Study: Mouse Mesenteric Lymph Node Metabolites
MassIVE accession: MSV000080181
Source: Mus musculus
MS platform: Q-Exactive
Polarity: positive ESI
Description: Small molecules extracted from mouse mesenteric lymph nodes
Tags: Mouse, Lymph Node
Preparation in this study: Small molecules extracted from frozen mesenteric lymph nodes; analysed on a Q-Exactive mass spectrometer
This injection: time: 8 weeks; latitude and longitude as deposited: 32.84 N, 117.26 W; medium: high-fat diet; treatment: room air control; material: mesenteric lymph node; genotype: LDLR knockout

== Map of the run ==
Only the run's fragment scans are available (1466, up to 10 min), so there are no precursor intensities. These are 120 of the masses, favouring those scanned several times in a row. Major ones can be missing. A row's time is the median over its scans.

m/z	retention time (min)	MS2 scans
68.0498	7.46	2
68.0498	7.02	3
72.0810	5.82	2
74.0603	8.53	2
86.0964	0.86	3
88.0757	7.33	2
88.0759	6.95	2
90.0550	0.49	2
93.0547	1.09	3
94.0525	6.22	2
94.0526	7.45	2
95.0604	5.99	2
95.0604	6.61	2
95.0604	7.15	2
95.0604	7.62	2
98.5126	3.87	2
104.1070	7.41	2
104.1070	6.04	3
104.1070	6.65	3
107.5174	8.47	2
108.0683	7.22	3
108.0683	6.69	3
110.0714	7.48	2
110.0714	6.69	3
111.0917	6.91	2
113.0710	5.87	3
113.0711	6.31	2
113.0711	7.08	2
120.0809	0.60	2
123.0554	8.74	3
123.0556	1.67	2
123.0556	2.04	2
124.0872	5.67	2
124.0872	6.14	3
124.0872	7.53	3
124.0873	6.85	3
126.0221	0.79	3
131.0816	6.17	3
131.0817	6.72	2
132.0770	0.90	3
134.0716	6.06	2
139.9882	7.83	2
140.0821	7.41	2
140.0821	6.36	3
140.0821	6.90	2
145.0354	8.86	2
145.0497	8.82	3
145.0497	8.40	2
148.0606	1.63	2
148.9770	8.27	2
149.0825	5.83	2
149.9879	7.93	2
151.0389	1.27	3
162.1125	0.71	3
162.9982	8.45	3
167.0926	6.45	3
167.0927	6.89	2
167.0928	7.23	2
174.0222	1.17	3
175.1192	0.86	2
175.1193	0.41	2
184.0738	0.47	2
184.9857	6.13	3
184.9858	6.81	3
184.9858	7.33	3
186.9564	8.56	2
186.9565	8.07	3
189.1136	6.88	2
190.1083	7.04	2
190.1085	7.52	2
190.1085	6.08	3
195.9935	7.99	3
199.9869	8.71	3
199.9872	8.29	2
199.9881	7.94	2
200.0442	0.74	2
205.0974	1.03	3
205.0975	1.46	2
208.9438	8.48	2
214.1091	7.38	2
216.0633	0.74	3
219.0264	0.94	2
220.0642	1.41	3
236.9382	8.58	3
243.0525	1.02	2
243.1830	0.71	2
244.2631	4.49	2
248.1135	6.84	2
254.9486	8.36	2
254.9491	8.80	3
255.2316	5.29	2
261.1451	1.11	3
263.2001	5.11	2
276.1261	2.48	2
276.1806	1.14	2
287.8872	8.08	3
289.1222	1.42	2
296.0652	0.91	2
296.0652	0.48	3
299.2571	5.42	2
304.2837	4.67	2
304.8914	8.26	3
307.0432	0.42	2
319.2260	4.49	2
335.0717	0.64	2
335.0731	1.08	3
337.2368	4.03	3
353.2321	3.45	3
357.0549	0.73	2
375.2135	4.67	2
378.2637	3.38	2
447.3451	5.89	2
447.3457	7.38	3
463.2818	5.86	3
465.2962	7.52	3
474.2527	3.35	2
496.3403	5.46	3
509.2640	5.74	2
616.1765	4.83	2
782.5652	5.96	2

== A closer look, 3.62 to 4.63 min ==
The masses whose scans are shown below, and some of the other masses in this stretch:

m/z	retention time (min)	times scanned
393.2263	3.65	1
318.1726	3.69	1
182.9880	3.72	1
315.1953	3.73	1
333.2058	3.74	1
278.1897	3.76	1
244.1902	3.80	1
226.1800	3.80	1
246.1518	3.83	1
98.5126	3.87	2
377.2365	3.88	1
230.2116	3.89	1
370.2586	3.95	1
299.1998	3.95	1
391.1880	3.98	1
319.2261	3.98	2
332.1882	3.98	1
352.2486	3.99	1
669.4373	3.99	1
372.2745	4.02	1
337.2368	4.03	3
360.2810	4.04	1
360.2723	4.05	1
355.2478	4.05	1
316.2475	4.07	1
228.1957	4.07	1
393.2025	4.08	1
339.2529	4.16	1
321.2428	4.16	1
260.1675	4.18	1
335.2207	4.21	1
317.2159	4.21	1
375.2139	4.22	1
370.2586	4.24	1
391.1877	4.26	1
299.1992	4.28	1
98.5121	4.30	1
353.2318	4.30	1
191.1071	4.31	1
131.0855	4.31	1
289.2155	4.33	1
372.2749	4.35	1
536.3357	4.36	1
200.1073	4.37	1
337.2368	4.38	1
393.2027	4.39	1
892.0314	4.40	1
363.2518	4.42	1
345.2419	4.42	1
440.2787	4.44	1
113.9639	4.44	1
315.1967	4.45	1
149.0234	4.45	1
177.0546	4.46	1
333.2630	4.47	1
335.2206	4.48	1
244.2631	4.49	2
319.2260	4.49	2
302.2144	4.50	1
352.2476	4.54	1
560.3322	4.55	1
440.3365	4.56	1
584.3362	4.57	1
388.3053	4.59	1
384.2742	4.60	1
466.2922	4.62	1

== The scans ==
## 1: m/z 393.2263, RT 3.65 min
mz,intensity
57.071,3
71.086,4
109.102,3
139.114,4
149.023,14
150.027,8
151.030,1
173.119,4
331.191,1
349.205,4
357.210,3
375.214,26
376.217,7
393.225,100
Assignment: Likely formula C20H34O6 ([M+Na]+, ion C20H34NaO6+).
Peak assignments: 393.225 C20H34NaO6+ (precursor); 375.214 C20H32NaO5+ loss of H2O; 149.023 C8H5O3+; 109.102 C8H13+; 71.086 C5H11+; 57.071 C4H9+

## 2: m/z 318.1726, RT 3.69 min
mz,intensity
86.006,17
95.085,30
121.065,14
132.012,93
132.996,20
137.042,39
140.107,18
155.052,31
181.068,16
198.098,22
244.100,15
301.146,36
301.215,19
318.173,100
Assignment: Tentative composition C15H28NO4S+.
Peak assignments: 318.173 C15H28NO4S+ (precursor); 301.146 C15H25O4S+ loss of NH3; 244.100 C11H18NO3S+ loss of C4H10O; 155.052 C8H11OS+; 140.107 C8H14NO+; 137.042 C8H9S+; 132.996 C4H5O3S+; 132.012 C4H6NO2S+; 121.065 C8H9O+; 95.085 C7H11+; 86.006 C3H4NS+

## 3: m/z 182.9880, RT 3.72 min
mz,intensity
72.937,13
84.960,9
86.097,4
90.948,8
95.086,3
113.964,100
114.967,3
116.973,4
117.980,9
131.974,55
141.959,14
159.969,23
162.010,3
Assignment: Likely inorganic or metal-containing ion.

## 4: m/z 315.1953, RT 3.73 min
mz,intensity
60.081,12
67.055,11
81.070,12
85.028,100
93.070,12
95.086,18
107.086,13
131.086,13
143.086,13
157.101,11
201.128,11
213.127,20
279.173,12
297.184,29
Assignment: Ion formula C20H27O3+; adduct and structure open.
Peak assignments: 297.184 C20H25O2+ loss of H2O; 279.173 C20H23O+ loss of 2 H2O; 213.127 C15H17O+; 201.128 C14H17O+; 157.101 C12H13+; 143.086 C11H11+; 131.086 C10H11+; 107.086 C8H11+; 95.086 C7H11+; 93.070 C7H9+; 85.028 C4H5O2+; 81.070 C6H9+; 67.055 C5H7+

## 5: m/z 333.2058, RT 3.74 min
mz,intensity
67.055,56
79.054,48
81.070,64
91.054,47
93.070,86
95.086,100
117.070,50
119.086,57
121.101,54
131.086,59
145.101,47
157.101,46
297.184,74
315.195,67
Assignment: Ion formula C20H29O4+; adduct and structure open.
Peak assignments: 315.195 C20H27O3+ loss of H2O; 297.184 C20H25O2+ loss of 2 H2O; 157.101 C12H13+; 145.101 C11H13+; 131.086 C10H11+; 121.101 C9H13+; 119.086 C9H11+; 117.070 C9H9+; 95.086 C7H11+; 93.070 C7H9+; 91.054 C7H7+; 81.070 C6H9+; 79.054 C6H7+; 67.055 C5H7+

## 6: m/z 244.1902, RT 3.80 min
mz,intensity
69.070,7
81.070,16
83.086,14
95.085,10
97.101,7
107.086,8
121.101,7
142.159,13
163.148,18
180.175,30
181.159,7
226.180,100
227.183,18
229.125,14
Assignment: Likely formula C13H25NO3 ([M+H]+, ion C13H26NO3+). Likely class: Fatty Acyls.
Chance of each structure for C13H25NO3 [M+H]+: 13-amino-13-oxotridecanoic acid, NC(=O)CCCCCCCCCCCC(=O)O (in silico), p=21%; other, p=79%
Peak assignments: 226.180 C13H24NO2+ loss of H2O; 181.159 C12H21O+ loss of CH5NO2; 180.175 C12H22N+ loss of CH2O2 + H2O; 163.148 C12H19+; 142.159 C9H20N+; 121.101 C9H13+; 107.086 C8H11+; 97.101 C7H13+; 95.085 C7H11+; 83.086 C6H11+; 81.070 C6H9+; 69.070 C5H9+

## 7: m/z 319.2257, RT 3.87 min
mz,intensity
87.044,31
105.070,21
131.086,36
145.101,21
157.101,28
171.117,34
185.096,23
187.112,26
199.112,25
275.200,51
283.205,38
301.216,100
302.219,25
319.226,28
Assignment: Ion formula C20H31O3+; adduct and structure open.
Peak assignments: 319.226 C20H31O3+ (precursor); 301.216 C20H29O2+ loss of H2O; 283.205 C20H27O+ loss of 2 H2O; 275.200 C18H27O2+ loss of C2H4O; 187.112 C13H15O+; 171.117 C13H15+; 157.101 C12H13+; 145.101 C11H13+; 131.086 C10H11+; 105.070 C8H9+; 87.044 C4H7O2+

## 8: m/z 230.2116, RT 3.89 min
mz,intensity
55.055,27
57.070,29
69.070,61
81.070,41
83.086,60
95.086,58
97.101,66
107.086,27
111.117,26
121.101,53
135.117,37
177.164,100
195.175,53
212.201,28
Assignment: Ion formula C13H28NO2+; adduct and structure open.
Peak assignments: 212.201 C13H26NO+ loss of H2O; 195.175 C13H23O+ loss of H2O + NH3; 177.164 C13H21+ loss of 2 H2O + NH3; 135.117 C10H15+; 121.101 C9H13+; 111.117 C8H15+; 107.086 C8H11+; 97.101 C7H13+; 95.086 C7H11+; 83.086 C6H11+; 81.070 C6H9+; 69.070 C5H9+; 57.070 C4H9+; 55.055 C4H7+

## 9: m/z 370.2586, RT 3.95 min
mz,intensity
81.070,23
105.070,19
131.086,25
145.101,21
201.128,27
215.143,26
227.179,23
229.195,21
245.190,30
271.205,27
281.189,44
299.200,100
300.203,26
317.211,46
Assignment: [M+NH4]+ of C20H32O5; probably Prostaglandin E2, CCCCCC(O)C=CC1C(O)CC(=O)C1CC=CCCCC(=O)O or a near isomer. Likely class: Fatty Acyls.
Chance of each structure for C20H32O5 [M+NH4]+: Prostaglandin E2, CCCCCC(O)C=CC1C(O)CC(=O)C1CC=CCCCC(=O)O, p=49%; CCCCCC=CCC1C(=O)CC(O)C1C=CC(O)CCCC(=O)O, p=9%; other, p=42%
Peak assignments: 317.211 C20H29O3+ loss of 2 H2O + NH3; 299.200 C20H27O2+; 281.189 C20H25O+; 271.205 C19H27O+; 245.190 C17H25O+; 229.195 C17H25+; 227.179 C17H23+; 201.128 C14H17O+; 145.101 C11H13+; 131.086 C10H11+; 105.070 C8H9+; 81.070 C6H9+

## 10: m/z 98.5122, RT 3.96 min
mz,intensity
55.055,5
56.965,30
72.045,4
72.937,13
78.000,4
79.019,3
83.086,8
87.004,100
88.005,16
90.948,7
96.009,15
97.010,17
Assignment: No formula scored well. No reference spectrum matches.

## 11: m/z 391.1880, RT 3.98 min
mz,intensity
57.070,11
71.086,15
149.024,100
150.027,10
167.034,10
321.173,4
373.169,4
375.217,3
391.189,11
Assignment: Comes out with scan 9, and the two masses fit one molecule, C20H32O5, as [M+NH4]+ there and [M+K]+ here. [M+K]+ of C20H32O5; probably Prostaglandin E2, CCCCCC(O)C=CC1C(O)CC(=O)C1CC=CCCCC(=O)O or a near isomer. Another ion of the same compound would help confirm this.
Peak assignments: 391.189 C20H32KO5+ (precursor); 167.034 C8H7O4+; 149.024 C8H5O3+; 71.086 C5H11+; 57.070 C4H9+

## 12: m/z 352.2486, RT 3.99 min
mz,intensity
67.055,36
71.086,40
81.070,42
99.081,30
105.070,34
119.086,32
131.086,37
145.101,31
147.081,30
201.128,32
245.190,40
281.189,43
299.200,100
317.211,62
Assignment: Likely formula C20H30O4 ([M+NH4]+, ion C20H34NO4+).
Chance of each structure for C20H30O4 [M+NH4]+: PGE2 1,15-lactone, CCCCCC1C=CC2C(O)CC(=O)C2CC=CCCCC(=O)O1, p=7%; CCCCCC(O)C=CC1C(=O)CC2OC(=O)CCCC=CCC21, p=6%; other, p=87%
Peak assignments: 317.211 C20H29O3+ loss of H2O + NH3; 299.200 C20H27O2+ loss of 2 H2O + NH3; 281.189 C20H25O+; 245.190 C17H25O+; 147.081 C10H11O+; 145.101 C11H13+; 131.086 C10H11+; 119.086 C9H11+; 105.070 C8H9+; 99.081 C6H11O+; 81.070 C6H9+; 71.086 C5H11+; 67.055 C5H7+

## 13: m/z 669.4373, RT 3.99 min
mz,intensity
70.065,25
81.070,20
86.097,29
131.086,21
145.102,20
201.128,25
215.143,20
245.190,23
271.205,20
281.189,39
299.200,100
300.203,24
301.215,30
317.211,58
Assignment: Appears at about the same time as scan 12, and the two masses fit one molecule, C20H30O4, as [M+NH4]+ there and [2M+H]+ here. Without that clue: Low-mass fragments fit 145.102 C11H13+, 131.086 C10H11+, 86.097 C5H12N+, 81.070 C6H9+, 70.065 C4H8N+. Often a marker: 86.097 (leucine or isoleucine immonium), 70.065 (proline immonium); isomers are possible. No formula scored well. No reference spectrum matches.

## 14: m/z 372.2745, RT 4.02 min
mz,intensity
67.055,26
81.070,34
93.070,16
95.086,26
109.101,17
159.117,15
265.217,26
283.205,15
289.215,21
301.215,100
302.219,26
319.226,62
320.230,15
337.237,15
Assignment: Likely formula C20H34O5 ([M+NH4]+, ion C20H38NO5+).
Peak assignments: 337.237 C20H33O4+ loss of H2O + NH3; 319.226 C20H31O3+ loss of 2 H2O + NH3; 301.215 C20H29O2+; 289.215 C19H29O2+; 283.205 C20H27O+; 265.217 C17H29O2+; 159.117 C12H15+; 109.101 C8H13+; 95.086 C7H11+; 93.070 C7H9+; 81.070 C6H9+; 67.055 C5H7+

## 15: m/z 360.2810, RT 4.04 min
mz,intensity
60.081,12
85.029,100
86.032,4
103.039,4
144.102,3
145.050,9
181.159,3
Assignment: Low-mass fragments fit 85.029 C4H5O2+, 60.081 C3H10N+. Often a marker: 85.029 (the acylcarnitine marker); isomers are possible. No formula scored well. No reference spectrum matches.

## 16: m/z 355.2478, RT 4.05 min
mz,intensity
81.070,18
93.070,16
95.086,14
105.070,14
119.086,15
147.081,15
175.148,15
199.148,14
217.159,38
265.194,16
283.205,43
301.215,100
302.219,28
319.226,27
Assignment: Comes out with scan 14, and together they fit one molecule, C20H34O5, as [M+NH4]+ there and [M+H]+ here. That would make the ion C20H35O5+.
Chance of each structure for C20H34O5 [M+H]+: CCCCCC(O)CCC1C(O)CC(=O)C1CC=CCCCC(=O)O, p=19%; CCCCCC(O)C=CC1CC(O)CC1(O)CC=CCCCC(=O)O, p=7%; CCCCCC(O)C=CC1C(O)CC2OC(CCCC(=O)O)CCC21, p=3%; 5-F2c-IsoP, CCCCCC=CCC1C(O)CC(O)C1C=CC(O)CCCC(=O)O, p=3%; other, p=68%
Peak assignments: 319.226 C20H31O3+ loss of 2 H2O; 301.215 C20H29O2+ loss of 3 H2O; 283.205 C20H27O+; 265.194 C20H25+; 175.148 C13H19+; 147.081 C10H11O+; 119.086 C9H11+; 105.070 C8H9+; 95.086 C7H11+; 93.070 C7H9+; 81.070 C6H9+

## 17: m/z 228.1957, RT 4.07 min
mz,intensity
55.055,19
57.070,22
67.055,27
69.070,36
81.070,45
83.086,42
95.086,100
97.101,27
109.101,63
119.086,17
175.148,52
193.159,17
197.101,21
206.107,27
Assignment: Ion formula C13H26NO2+; adduct and structure open. Likely class: Fatty Acyls.
Peak assignments: 193.159 C13H21O+ loss of H2O + NH3; 175.148 C13H19+ loss of 2 H2O + NH3; 119.086 C9H11+; 109.101 C8H13+; 97.101 C7H13+; 95.086 C7H11+; 83.086 C6H11+; 81.070 C6H9+; 69.070 C5H9+; 67.055 C5H7+; 57.070 C4H9+; 55.055 C4H7+

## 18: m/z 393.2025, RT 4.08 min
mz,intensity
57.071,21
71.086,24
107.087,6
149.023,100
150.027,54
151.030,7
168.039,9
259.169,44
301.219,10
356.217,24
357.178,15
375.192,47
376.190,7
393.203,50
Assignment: Comes out with scan 14, and together they fit one molecule, C20H34O5, as [M+NH4]+ there and [M+K]+ here. So this ion is probably C20H34KO5+.
Peak assignments: 393.203 C20H34KO5+ (precursor); 375.192 C20H32KO4+ loss of H2O; 301.219 C20H29O2+; 259.169 C17H23O2+; 149.023 C8H5O3+; 71.086 C5H11+; 57.071 C4H9+

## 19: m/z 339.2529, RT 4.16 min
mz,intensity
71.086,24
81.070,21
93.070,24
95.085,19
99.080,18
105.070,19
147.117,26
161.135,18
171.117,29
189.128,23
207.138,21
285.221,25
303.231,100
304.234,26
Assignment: Level 3: related to the [M+H]+ ion of 13,14-dihydro-15-keto Prostaglandin F1-alpha, CCCCCC(=O)CCC1C(O)CC(O)C1CCCCCCC(=O)O, with -H2O (-18.0106 Da). Ion formula C20H35O4+. Reads as water lost: an anhydro form, or an in-source dehydration ion of the same compound. The scaffold is a hypothesis.
Peak assignments: 303.231 C20H31O2+ loss of 2 H2O; 285.221 C20H29O+ loss of 3 H2O; 207.138 C13H19O2+; 171.117 C13H15+; 147.117 C11H15+; 105.070 C8H9+; 99.080 C6H11O+; 95.085 C7H11+; 93.070 C7H9+; 81.070 C6H9+

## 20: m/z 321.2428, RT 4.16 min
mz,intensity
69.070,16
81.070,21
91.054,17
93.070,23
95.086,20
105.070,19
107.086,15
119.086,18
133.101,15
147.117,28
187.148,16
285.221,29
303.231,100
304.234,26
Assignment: Ion formula C20H33O3+; adduct and structure open.
Peak assignments: 303.231 C20H31O2+ loss of H2O; 285.221 C20H29O+ loss of 2 H2O; 187.148 C14H19+; 147.117 C11H15+; 133.101 C10H13+; 119.086 C9H11+; 107.086 C8H11+; 105.070 C8H9+; 95.086 C7H11+; 93.070 C7H9+; 91.054 C7H7+; 81.070 C6H9+; 69.070 C5H9+

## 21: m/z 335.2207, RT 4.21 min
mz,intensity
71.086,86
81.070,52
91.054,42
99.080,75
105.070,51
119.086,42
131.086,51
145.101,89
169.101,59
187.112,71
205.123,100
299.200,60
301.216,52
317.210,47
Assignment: Ion formula C20H31O4+; adduct and structure open.
Peak assignments: 317.210 C20H29O3+ loss of H2O; 299.200 C20H27O2+ loss of 2 H2O; 205.123 C13H17O2+; 187.112 C13H15O+; 169.101 C13H13+; 145.101 C11H13+; 131.086 C10H11+; 119.086 C9H11+; 105.070 C8H9+; 99.080 C6H11O+; 91.054 C7H7+; 81.070 C6H9+; 71.086 C5H11+

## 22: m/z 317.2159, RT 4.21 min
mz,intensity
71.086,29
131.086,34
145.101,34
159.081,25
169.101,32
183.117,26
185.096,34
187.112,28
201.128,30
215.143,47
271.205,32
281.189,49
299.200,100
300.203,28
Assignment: Low-mass fragments fit 71.086 C5H11+. No formula scored well. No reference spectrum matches.

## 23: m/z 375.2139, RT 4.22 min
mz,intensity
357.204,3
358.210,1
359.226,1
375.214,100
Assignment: Likely formula C20H32O5 ([M+Na]+, ion C20H32NaO5+).
Chance of each structure for C20H32O5 [M+Na]+: Prostaglandin E2, CCCCCC(O)C=CC1C(O)CC(=O)C1CC=CCCCC(=O)O, p=34%; PGI2, CCCCCC(O)C=CC1C(O)CC2OC(=CCCCC(=O)O)CC21, p=18%; CC1(CC(=O)O)CCC2(O1)C(CO)=CCC1C(C)(C)C(O)CCC12C, p=16%; CC(C)C1C=C2C(O)CC3C(C)(C(=O)O)CCCC3(C)C2(O)C(O)C1, p=9%; Prostaglandin H2, CCCCCC(O)C=CC1C2CC(OO2)C1CC=CCCCC(=O)O, p=4%; other, p=19%
Peak assignments: 375.214 C20H32NaO5+ (precursor); 357.204 C20H30NaO4+ loss of H2O

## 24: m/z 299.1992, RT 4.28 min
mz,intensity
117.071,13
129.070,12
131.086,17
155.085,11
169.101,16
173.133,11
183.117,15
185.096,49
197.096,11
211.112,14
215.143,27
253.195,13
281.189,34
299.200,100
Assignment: Ion formula C20H27O2+; adduct and structure open.
Peak assignments: 299.200 C20H27O2+ (precursor); 281.189 C20H25O+ loss of H2O; 253.195 C19H25+ loss of CH2O2; 215.143 C15H19O+ loss of C5H8O; 211.112 C15H15O+ loss of C5H12O; 197.096 C14H13O+; 185.096 C13H13O+; 183.117 C14H15+; 173.133 C13H17+; 169.101 C13H13+; 155.085 C12H11+; 131.086 C10H11+; 129.070 C10H9+; 117.071 C9H9+

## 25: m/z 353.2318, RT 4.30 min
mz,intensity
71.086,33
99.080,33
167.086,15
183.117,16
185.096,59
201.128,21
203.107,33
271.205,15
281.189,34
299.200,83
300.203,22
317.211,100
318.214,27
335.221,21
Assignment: Comes out with scan 23, and the two masses fit one molecule, C20H32O5, as [M+Na]+ there and [M+H]+ here. [M+H]+ of C20H32O5. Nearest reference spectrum 13,14-dihydro-15-keto Prostaglandin D2, CCCCCC(=O)CCC1C(=O)CC(O)C1CC=CCCCC(=O)O; the fit is partial, so an isomer is as likely.
Peak assignments: 335.221 C20H31O4+ loss of H2O; 317.211 C20H29O3+ loss of 2 H2O; 299.200 C20H27O2+ loss of 3 H2O; 281.189 C20H25O+; 185.096 C13H13O+; 183.117 C14H15+; 99.080 C6H11O+; 71.086 C5H11+

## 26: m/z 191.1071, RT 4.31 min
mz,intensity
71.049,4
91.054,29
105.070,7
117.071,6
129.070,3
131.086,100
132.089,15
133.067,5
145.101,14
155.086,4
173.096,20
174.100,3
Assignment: Ion formula C12H15O2+; adduct and structure open.
Peak assignments: 173.096 C12H13O+ loss of H2O; 145.101 C11H13+ loss of CH2O2; 131.086 C10H11+ loss of C2H4O2; 105.070 C8H9+ loss of C4H6O2; 91.054 C7H7+

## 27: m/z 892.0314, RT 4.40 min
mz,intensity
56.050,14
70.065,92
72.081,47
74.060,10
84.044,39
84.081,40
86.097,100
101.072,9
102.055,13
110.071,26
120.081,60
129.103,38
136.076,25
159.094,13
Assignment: Low-mass fragments fit 120.081 C8H10N+, 102.055 C4H8NO2+, 101.072 C4H9N2O+, 86.097 C5H12N+, 84.081 C5H10N+, 84.044 C4H6NO+, 74.060 C3H8NO+, 72.081 C4H10N+, 70.065 C4H8N+, 56.050 C3H6N+. Often a marker: 120.081 (phenylalanine immonium), 86.097 (leucine or isoleucine immonium), 84.081 (lysine or pipecolate immonium); isomers are possible. No formula scored well. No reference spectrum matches.

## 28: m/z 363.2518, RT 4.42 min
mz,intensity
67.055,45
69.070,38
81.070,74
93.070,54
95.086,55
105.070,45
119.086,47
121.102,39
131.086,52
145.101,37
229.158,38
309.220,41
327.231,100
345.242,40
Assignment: Ion formula C22H35O4+; adduct and structure open.
Peak assignments: 345.242 C22H33O3+ loss of H2O; 327.231 C22H31O2+ loss of 2 H2O; 309.220 C22H29O+ loss of 3 H2O; 229.158 C16H21O+; 145.101 C11H13+; 131.086 C10H11+; 121.102 C9H13+; 119.086 C9H11+; 105.070 C8H9+; 95.086 C7H11+; 93.070 C7H9+; 81.070 C6H9+; 69.070 C5H9+; 67.055 C5H7+

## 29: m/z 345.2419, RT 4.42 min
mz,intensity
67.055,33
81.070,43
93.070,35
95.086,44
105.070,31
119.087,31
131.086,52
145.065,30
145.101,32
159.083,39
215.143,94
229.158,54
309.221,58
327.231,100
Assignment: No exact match. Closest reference: Prostaglandin A1, CCCCCC(O)C=CC1C=CC(=O)C1CCCCCCC(=O)O ([M+H-H2O]+ 319.2268), shifted by +26.0157 (+C2H2). Ion formula C22H33O3+. The formula is firmer than the structure.
Peak assignments: 327.231 C22H31O2+ loss of H2O; 309.221 C22H29O+ loss of 2 H2O; 229.158 C16H21O+; 215.143 C15H19O+; 145.101 C11H13+; 145.065 C10H9O+; 131.086 C10H11+; 105.070 C8H9+; 95.086 C7H11+; 93.070 C7H9+; 81.070 C6H9+; 67.055 C5H7+

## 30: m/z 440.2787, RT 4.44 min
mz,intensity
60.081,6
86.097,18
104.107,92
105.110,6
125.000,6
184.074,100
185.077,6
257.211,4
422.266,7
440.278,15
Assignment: [M+H]+ of LPC 12:0, C20H42NO7P (rule-based lipid annotation).
Peak assignments: 440.278 C20H43NO7P+ (precursor); 422.266 C20H41NO6P+ loss of H2O; 184.074 C5H15NO4P+; 125.000 C2H6O4P+; 104.107 C5H14NO+; 86.097 C5H12N+; 60.081 C3H10N+

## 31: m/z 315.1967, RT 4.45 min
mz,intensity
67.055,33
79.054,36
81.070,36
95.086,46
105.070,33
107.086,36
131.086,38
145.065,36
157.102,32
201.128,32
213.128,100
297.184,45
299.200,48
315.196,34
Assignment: Ion formula C20H27O3+; adduct and structure open.
Peak assignments: 315.196 C20H27O3+ (precursor); 297.184 C20H25O2+ loss of H2O; 213.128 C15H17O+; 201.128 C14H17O+; 157.102 C12H13+; 145.065 C10H9O+; 131.086 C10H11+; 107.086 C8H11+; 105.070 C8H9+; 95.086 C7H11+; 81.070 C6H9+; 79.054 C6H7+; 67.055 C5H7+

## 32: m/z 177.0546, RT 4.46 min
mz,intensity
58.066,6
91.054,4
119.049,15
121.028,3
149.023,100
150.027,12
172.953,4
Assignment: [M+H-H2O]+ of C10H10O4, probably Monoethyl phthalate, CCOC(=O)c1ccccc1C(=O)O.
Chance of each structure for C10H10O4 [M+H-H2O]+: Monoethyl phthalate, CCOC(=O)c1ccccc1C(=O)O, p=75%; other, p=25%
Peak assignments: 149.023 C8H5O3+ loss of C2H4; 119.049 C8H7O+ loss of C2H2O2

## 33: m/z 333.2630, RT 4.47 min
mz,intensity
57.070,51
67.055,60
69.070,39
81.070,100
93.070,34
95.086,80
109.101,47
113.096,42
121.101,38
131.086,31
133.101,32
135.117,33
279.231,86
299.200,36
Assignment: Likely formula C18H36O5 ([M+H]+, ion C18H37O5+).
Chance of each structure for C18H36O5 [M+H]+: CCCCCC(O)C(O)CC(O)CCCCCCCCC(=O)O (in silico), p=5%; 9,10,13-trihydroxystearic acid, CCCCCC(O)CCC(O)C(O)CCCCCCCC(=O)O, p=4%; 9,12,13-trihydroxyoctadecanoic acid, CCCCCC(O)C(O)CCC(O)CCCCCCCC(=O)O (in silico), p=3%; other, p=88%
Peak assignments: 279.231 C18H31O2+ loss of 3 H2O; 135.117 C10H15+; 133.101 C10H13+; 131.086 C10H11+; 121.101 C9H13+; 113.096 C7H13O+; 109.101 C8H13+; 95.086 C7H11+; 93.070 C7H9+; 81.070 C6H9+; 69.070 C5H9+; 67.055 C5H7+; 57.070 C4H9+

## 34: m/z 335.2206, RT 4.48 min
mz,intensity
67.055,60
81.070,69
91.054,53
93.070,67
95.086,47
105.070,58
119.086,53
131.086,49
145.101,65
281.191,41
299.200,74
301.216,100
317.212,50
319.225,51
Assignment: Ion formula C20H31O4+; adduct and structure open.
Chance of each structure for C20H32O5 [M+H-H2O]+: Prostaglandin E2, CCCCCC(O)C=CC1C(O)CC(=O)C1CC=CCCCC(=O)O, p=15%; other, p=85%
Peak assignments: 317.212 C20H29O3+ loss of H2O; 299.200 C20H27O2+ loss of 2 H2O; 281.191 C20H25O+ loss of 3 H2O; 145.101 C11H13+; 131.086 C10H11+; 119.086 C9H11+; 105.070 C8H9+; 95.086 C7H11+; 93.070 C7H9+; 91.054 C7H7+; 81.070 C6H9+; 67.055 C5H7+

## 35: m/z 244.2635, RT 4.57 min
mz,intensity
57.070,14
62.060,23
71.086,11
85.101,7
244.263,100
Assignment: Likely formula C15H33NO ([M+H]+, ion C15H34NO+).
Chance of each structure for C15H33NO [M+H]+: 2-(tridecan-2-ylamino)ethanol, CCCCCCCCCCCC(C)NCCO, p=16%; other, p=84%
Peak assignments: 244.263 C15H34NO+ (precursor); 85.101 C6H13+; 71.086 C5H11+; 62.060 C2H8NO+; 57.070 C4H9+

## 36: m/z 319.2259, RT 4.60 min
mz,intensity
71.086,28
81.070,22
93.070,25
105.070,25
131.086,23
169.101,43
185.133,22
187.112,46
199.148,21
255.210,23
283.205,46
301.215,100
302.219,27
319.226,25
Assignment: Ion formula C20H31O3+; adduct and structure open.
Peak assignments: 319.226 C20H31O3+ (precursor); 301.215 C20H29O2+ loss of H2O; 283.205 C20H27O+ loss of 2 H2O; 255.210 C19H27+ loss of CH2O2 + H2O; 199.148 C15H19+; 187.112 C13H15O+; 185.133 C14H17+; 169.101 C13H13+; 131.086 C10H11+; 105.070 C8H9+; 93.070 C7H9+; 81.070 C6H9+; 71.086 C5H11+

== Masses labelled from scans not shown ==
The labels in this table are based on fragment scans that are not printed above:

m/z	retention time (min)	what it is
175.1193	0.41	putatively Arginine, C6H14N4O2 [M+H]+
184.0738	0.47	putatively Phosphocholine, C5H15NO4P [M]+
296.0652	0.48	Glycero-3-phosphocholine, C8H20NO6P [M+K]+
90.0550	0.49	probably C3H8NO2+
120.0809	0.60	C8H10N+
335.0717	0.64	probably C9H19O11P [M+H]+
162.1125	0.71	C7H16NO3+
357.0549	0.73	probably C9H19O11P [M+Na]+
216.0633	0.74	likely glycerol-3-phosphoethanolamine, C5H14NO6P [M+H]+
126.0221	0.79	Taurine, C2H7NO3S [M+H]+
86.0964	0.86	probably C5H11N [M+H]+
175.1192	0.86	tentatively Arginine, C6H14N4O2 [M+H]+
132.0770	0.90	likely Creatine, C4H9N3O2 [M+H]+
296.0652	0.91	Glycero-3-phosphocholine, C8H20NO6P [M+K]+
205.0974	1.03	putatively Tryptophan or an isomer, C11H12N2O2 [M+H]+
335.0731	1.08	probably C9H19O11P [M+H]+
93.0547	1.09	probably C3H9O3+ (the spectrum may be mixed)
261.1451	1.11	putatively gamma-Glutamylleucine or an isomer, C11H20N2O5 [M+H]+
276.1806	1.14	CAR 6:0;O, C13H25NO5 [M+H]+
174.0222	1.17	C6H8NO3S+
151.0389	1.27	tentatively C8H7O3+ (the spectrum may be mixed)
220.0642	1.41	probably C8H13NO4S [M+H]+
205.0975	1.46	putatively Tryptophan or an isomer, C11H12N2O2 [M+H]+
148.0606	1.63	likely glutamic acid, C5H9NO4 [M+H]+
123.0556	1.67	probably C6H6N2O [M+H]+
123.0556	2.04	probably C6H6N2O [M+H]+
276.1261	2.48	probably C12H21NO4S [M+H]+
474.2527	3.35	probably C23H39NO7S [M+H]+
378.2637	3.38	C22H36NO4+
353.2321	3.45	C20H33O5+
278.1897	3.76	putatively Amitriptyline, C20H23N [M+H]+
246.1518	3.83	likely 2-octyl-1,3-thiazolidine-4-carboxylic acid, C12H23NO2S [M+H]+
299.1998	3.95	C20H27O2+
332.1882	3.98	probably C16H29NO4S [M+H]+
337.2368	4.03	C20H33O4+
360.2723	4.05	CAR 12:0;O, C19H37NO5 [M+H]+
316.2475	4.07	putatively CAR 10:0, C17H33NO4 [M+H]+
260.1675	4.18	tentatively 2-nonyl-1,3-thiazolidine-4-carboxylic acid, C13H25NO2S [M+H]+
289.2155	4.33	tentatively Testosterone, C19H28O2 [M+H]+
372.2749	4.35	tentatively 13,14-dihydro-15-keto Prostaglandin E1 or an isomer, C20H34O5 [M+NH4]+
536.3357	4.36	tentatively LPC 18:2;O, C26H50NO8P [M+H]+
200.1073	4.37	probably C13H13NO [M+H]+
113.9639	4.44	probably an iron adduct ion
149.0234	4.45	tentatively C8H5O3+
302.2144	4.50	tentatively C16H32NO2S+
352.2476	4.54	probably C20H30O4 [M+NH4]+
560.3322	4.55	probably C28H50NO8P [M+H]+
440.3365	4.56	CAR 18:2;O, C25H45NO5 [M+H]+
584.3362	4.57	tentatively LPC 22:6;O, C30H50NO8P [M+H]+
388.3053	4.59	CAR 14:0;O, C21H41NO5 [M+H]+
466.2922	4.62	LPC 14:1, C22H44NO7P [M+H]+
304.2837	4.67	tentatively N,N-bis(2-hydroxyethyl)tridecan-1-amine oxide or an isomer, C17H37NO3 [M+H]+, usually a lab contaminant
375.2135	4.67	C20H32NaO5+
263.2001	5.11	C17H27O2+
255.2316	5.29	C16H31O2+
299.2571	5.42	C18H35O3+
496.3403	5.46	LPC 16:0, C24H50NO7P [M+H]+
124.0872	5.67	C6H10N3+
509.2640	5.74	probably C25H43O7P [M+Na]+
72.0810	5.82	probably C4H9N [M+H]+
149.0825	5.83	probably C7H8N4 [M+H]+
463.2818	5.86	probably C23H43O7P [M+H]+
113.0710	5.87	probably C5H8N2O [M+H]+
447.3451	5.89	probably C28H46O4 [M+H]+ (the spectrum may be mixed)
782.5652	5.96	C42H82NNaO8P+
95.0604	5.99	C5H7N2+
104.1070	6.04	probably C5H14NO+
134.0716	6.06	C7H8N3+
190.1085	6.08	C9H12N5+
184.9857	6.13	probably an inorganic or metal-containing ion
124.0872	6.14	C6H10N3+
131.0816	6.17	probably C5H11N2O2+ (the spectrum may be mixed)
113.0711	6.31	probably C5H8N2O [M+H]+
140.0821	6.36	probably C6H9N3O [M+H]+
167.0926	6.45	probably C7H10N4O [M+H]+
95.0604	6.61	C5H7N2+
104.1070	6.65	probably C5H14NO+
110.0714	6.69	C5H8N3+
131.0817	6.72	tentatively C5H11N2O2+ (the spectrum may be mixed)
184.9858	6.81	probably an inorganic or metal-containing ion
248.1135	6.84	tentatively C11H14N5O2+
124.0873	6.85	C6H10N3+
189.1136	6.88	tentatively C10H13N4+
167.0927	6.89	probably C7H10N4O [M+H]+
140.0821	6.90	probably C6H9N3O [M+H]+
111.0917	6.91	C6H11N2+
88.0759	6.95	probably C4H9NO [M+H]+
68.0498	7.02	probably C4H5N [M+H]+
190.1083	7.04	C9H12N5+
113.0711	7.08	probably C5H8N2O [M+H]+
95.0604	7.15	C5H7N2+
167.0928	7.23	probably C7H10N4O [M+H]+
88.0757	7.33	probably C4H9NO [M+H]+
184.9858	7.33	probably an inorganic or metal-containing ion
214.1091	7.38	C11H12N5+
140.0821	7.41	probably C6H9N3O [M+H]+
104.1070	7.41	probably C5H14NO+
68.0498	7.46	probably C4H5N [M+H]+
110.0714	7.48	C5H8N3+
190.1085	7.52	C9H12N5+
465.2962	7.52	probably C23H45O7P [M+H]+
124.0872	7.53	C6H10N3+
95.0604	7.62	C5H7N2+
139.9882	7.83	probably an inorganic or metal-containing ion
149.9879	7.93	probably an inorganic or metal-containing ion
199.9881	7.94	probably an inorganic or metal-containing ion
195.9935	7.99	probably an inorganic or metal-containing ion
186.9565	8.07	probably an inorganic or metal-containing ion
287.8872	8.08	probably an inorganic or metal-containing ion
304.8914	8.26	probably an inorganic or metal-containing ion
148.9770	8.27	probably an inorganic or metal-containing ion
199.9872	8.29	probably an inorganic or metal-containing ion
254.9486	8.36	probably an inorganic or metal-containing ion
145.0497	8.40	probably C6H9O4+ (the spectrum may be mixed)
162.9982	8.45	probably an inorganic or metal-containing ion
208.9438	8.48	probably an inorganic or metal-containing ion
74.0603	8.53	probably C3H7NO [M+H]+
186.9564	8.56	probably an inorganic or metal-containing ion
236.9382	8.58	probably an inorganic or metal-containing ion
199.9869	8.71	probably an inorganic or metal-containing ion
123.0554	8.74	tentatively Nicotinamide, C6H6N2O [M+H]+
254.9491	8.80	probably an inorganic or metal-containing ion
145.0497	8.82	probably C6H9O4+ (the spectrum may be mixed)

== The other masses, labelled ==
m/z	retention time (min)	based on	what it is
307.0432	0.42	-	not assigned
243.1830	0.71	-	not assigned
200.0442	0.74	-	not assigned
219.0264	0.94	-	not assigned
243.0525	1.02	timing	probably [M+K]+ of the molecule that gives 205.0974 (putatively Tryptophan or an isomer)
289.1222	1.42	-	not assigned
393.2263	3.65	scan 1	probably C20H34O6 [M+Na]+
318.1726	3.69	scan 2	tentatively C15H28NO4S+
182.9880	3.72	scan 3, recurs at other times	probably an inorganic or metal-containing ion (perhaps background, or a peak's tail)
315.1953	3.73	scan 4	C20H27O3+
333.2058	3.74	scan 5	C20H29O4+
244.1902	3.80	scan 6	probably C13H25NO3 [M+H]+
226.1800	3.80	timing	probably [M+H-H2O]+ of the molecule that gives 244.1902 (C13H25NO3)
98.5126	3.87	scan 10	not assigned
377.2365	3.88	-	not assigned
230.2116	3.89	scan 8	C13H28NO2+
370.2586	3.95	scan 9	likely Prostaglandin E2 or an isomer, C20H32O5 [M+NH4]+
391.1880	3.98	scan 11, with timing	probably [M+K]+ of the molecule that gives 370.2586 (likely Prostaglandin E2 or an isomer)
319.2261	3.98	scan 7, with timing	probably [M+H-2H2O]+ of the molecule that gives 355.2478 (C20H34O5)
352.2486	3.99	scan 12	probably C20H30O4 [M+NH4]+
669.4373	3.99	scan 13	not assigned
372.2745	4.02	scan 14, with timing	probably [M+NH4]+ of the molecule that gives 355.2478 (C20H34O5)
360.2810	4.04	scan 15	not assigned
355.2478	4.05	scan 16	probably C20H34O5 [M+H]+
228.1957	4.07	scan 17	C13H26NO2+
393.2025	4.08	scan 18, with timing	probably [M+K]+ of the molecule that gives 355.2478 (C20H34O5)
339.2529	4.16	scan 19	C20H35O4+
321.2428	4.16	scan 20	C20H33O3+
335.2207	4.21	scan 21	C20H31O4+
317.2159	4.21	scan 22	not assigned
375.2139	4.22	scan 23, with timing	probably [M+Na]+ of the molecule that gives 353.2318 (tentatively 13,14-dihydro-15-keto Prostaglandin D2 or an isomer)
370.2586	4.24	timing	probably [M+NH4]+ of the molecule that gives 353.2318 (tentatively 13,14-dihydro-15-keto Prostaglandin D2 or an isomer)
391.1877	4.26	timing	probably [M+K]+ of the molecule that gives 353.2318 (tentatively 13,14-dihydro-15-keto Prostaglandin D2 or an isomer)
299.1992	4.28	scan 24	C20H27O2+
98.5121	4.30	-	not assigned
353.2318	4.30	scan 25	tentatively 13,14-dihydro-15-keto Prostaglandin D2 or an isomer, C20H32O5 [M+H]+
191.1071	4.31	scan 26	C12H15O2+
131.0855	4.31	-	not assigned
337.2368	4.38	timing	probably [M+H-H2O]+ of the molecule that gives 372.2749 (tentatively 13,14-dihydro-15-keto Prostaglandin E1 or an isomer)
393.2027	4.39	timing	probably [M+K]+ of the molecule that gives 372.2749 (tentatively 13,14-dihydro-15-keto Prostaglandin E1 or an isomer)
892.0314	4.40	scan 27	not assigned
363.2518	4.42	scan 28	C22H35O4+
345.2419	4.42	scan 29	C22H33O3+
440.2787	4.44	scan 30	LPC 12:0, C20H42NO7P [M+H]+
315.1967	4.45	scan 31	C20H27O3+
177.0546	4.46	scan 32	likely Monoethyl phthalate, C10H10O4 [M+H-H2O]+, usually a lab contaminant
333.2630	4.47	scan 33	probably C18H36O5 [M+H]+
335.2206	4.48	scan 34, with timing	probably [M+H]+ of the molecule that gives 352.2476 (C20H30O4)
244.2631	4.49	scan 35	probably C15H33NO [M+H]+
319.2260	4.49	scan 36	C20H31O3+
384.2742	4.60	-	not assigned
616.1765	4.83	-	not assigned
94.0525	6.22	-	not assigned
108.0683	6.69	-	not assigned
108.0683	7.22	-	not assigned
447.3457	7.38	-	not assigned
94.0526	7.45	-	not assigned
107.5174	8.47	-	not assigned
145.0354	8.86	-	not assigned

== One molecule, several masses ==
- At 1.03 min, 2 masses probably come from one molecule, putatively Tryptophan or an isomer (C11H12N2O2): 205.0974 [M+H]+ and 243.0525 [M+K]+.
- At 3.80 min, 2 masses probably come from one molecule, C13H25NO3: 244.1902 [M+H]+ and 226.1800 [M+H-H2O]+.
- At 3.95 min, 2 masses probably come from one molecule, likely Prostaglandin E2 or an isomer (C20H32O5): 370.2586 [M+NH4]+ and 391.1880 [M+K]+.
- At 4.05 min, 4 masses probably come from one molecule, C20H34O5: 355.2478 [M+H]+, 372.2745 [M+NH4]+, 393.2025 [M+K]+ and 319.2261 [M+H-2H2O]+.
- At 4.30 min, 4 masses probably come from one molecule, tentatively 13,14-dihydro-15-keto Prostaglandin D2 or an isomer (C20H32O5): 353.2318 [M+H]+, 375.2139 [M+Na]+, 370.2586 [M+NH4]+ and 391.1877 [M+K]+.
- At 4.35 min, 3 masses probably come from one molecule, tentatively 13,14-dihydro-15-keto Prostaglandin E1 or an isomer (C20H34O5): 372.2749 [M+NH4]+, 393.2027 [M+K]+ and 337.2368 [M+H-H2O]+.
- At 4.54 min, 2 masses probably come from one molecule, C20H30O4: 352.2476 [M+NH4]+ and 335.2206 [M+H]+.